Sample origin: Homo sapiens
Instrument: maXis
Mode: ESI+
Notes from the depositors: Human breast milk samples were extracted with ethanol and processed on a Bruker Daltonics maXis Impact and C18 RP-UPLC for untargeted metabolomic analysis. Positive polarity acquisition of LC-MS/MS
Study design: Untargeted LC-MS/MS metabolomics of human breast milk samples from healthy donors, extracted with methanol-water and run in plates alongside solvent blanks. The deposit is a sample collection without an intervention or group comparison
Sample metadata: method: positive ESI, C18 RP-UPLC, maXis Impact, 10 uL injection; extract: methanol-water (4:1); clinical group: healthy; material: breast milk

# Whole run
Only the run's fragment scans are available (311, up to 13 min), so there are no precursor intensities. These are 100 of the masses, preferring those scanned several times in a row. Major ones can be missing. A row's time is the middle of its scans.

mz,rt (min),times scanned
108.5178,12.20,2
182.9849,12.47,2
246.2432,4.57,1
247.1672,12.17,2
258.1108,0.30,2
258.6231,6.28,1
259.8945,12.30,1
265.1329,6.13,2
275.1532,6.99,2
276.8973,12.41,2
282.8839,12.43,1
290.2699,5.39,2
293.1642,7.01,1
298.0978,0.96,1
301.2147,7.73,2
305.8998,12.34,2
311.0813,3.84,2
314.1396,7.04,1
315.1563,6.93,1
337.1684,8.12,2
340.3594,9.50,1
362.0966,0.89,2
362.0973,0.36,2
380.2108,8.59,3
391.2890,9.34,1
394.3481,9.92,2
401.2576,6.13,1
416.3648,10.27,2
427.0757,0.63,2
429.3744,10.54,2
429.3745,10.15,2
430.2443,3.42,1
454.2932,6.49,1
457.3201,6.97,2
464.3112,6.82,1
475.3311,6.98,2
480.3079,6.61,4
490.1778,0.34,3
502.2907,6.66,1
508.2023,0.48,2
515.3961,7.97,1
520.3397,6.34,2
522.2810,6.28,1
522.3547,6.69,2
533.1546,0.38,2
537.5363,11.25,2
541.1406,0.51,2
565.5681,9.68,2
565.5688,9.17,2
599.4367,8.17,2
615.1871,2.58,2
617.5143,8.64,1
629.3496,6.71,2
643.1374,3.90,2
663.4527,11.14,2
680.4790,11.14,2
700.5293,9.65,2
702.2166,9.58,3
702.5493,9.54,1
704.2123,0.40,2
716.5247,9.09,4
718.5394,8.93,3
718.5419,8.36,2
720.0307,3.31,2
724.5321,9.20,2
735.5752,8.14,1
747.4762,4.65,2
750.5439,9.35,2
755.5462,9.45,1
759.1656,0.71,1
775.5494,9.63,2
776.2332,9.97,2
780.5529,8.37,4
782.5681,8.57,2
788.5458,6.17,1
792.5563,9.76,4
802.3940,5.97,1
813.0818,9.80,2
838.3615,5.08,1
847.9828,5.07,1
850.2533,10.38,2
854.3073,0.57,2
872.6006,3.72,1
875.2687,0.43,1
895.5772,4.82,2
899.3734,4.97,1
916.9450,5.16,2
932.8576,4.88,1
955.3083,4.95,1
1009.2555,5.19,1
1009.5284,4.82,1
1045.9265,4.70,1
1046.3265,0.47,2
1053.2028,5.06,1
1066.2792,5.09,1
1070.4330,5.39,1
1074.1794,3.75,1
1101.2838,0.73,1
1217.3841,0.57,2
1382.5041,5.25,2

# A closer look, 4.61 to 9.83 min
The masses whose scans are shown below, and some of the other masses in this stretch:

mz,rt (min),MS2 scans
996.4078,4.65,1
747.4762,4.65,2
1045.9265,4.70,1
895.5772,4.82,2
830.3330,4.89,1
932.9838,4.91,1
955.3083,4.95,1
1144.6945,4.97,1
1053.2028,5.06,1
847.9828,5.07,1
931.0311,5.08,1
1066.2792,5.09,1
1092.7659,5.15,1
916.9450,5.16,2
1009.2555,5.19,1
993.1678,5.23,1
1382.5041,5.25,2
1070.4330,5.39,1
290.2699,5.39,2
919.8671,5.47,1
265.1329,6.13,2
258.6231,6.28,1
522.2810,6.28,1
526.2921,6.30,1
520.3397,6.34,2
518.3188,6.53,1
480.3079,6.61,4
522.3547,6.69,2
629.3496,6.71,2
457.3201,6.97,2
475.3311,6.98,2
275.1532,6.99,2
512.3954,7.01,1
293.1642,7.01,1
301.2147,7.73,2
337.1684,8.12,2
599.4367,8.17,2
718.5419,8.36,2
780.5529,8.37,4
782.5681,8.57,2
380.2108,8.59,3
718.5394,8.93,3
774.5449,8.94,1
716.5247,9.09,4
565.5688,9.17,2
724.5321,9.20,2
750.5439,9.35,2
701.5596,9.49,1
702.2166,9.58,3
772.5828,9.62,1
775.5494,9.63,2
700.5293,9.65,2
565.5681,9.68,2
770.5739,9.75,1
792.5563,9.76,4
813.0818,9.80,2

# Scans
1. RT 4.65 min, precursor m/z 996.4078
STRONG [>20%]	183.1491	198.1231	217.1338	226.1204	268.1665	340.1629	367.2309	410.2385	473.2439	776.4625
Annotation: Unassigned.

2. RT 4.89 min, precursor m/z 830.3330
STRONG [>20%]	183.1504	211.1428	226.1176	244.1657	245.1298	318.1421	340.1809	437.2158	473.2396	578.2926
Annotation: No annotation.

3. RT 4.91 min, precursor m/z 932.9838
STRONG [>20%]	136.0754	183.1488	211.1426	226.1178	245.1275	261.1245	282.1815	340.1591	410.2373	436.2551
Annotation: No confident match or formula.

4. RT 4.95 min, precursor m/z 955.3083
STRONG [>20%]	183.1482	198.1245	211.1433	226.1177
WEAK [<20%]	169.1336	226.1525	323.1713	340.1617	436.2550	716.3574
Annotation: No annotation.

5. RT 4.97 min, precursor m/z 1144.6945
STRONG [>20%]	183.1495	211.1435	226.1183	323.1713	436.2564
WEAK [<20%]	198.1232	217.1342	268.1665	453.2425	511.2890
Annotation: Unknown.

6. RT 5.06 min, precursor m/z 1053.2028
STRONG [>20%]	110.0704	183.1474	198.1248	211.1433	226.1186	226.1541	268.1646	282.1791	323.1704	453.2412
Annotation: No confident match or formula.

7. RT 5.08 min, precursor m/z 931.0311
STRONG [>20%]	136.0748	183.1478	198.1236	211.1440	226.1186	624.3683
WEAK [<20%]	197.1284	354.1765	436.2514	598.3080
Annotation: No annotation.

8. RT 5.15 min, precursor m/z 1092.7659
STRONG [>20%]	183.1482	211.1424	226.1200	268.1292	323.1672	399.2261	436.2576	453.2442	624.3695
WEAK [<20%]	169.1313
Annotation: No annotation.

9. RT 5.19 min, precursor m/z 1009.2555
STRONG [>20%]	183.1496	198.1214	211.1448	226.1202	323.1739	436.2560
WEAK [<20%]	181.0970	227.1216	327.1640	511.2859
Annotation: No confident match or formula.

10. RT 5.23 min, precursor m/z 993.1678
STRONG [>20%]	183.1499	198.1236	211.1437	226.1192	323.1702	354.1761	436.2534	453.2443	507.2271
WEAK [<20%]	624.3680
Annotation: Unassigned.

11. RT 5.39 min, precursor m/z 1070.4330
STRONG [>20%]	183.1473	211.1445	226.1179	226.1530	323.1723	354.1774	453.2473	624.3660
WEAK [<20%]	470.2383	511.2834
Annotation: No annotation.

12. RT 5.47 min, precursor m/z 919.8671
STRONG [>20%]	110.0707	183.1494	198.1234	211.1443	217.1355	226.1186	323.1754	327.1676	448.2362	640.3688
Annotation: Fragments with one fitting formula: 110.0707 C5H8N3+.

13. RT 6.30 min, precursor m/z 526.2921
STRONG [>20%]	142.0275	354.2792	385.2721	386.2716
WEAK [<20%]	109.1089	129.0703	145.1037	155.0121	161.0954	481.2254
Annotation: LPE 22:6, C27H44NO7P, [M+H]+; lysophosphatidylethanolamine by its class-specific fragments. The chain is known only by its carbons and double bonds.
Peaks: 129.0703 C10H9+; 142.0275 C2H9NO4P+; 386.2716 C24H36NO3+

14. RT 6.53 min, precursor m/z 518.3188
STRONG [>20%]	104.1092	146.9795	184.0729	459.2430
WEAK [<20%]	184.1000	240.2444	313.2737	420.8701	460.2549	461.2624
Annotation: The ion is C24H50NNaO7P+. A better scan would help confirm this. Much of the strong signal is not assigned to this ion.

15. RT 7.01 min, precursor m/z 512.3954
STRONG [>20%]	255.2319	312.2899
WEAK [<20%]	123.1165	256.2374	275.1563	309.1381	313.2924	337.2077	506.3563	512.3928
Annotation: Best ion formula, uncertain: C29H54NO6+. (p = 0.54).
Peaks: 123.1165 C9H15+; 255.2319 C16H31O2+; 312.2899 C19H38NO2+; 512.3928 precursor

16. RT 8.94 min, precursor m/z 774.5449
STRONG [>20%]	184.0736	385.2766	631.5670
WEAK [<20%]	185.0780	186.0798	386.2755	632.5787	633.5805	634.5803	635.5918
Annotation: Best ion formula, uncertain: C45H77NO7P+. (p = 0.80).
Peaks: 184.0736 C5H15NO4P+; 631.5670 C41H75O4+; 632.5787 C44H74NO+

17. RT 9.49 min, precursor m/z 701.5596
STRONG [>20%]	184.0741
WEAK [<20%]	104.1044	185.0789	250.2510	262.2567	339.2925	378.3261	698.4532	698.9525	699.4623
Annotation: [M+H]+ of SM 34:2;O2, C39H77N2O6P (rule-based lipid annotation).
Peaks: 184.0741 C5H15NO4P+

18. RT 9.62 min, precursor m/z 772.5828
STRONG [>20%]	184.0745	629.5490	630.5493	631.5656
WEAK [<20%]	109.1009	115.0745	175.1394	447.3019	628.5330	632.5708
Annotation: Best ion formula, uncertain: C43H83NO8P+. (p = 0.76).
Peaks: 109.1009 C8H13+; 184.0745 C5H15NO4P+; 628.5330 C40H70NO4+; 629.5490 C41H73O4+; 630.5493 C40H72NO4+; 631.5656 C41H75O4+

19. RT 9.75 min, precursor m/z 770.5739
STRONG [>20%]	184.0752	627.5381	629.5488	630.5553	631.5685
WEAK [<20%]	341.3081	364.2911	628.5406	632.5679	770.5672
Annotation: The ion is C43H81NO8P+. (p = 0.99). Class: Glycerophospholipids.
Peaks: 184.0752 C12H10NO+; 627.5381 C41H71O4+; 628.5406 C41H72O4+•; 629.5488 C41H73O4+; 631.5685 C41H75O4+; 770.5672 precursor

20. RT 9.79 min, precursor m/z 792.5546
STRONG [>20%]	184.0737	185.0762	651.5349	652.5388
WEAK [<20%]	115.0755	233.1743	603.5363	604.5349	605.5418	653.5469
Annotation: The ion is C45H79NO8P+. (p = 0.98).
Peaks: 115.0755 C6H11O2+; 184.0737 C5H15NO4P+; 233.1743 C12H25O4+; 603.5363 C39H71O4+; 651.5349 C43H71O4+

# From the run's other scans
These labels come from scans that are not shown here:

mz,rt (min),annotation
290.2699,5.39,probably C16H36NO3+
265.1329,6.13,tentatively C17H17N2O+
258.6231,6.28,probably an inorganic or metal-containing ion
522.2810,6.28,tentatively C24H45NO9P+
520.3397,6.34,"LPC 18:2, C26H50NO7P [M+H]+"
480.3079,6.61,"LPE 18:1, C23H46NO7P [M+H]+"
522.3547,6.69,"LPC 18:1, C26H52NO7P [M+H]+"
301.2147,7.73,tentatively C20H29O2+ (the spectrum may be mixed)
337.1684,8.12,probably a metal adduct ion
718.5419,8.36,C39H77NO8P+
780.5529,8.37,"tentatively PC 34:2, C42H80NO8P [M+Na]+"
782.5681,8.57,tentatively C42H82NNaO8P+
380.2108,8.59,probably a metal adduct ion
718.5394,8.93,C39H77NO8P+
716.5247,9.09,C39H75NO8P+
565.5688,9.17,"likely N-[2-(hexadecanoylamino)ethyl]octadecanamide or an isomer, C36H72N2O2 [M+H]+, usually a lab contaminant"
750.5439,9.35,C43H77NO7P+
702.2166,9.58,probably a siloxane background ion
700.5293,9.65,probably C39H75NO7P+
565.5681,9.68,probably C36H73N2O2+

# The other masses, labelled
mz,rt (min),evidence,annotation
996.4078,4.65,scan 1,no label
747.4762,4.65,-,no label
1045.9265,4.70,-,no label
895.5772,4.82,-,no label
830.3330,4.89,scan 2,no label
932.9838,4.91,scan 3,no label
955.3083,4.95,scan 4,no label
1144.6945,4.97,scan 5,no label
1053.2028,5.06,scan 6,no label
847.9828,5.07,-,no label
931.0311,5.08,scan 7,no label
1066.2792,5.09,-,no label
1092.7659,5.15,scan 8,no label
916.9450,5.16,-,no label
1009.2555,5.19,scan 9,no label
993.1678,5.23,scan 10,no label
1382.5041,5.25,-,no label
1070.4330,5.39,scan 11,no label
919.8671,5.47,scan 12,no label
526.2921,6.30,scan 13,"LPE 22:6, C27H44NO7P [M+H]+"
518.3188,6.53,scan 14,probably C24H50NNaO7P+ (the spectrum may be mixed)
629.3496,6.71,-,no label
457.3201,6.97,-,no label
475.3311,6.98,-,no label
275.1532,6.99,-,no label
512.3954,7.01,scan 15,tentatively C29H54NO6+
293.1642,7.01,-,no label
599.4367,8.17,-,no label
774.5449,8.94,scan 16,tentatively C45H77NO7P+
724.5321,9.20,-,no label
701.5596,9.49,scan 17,"SM 34:2;O2, C39H77N2O6P [M+H]+"
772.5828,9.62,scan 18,tentatively C43H83NO8P+
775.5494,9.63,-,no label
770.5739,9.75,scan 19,C43H81NO8P+
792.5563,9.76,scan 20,C45H79NO8P+
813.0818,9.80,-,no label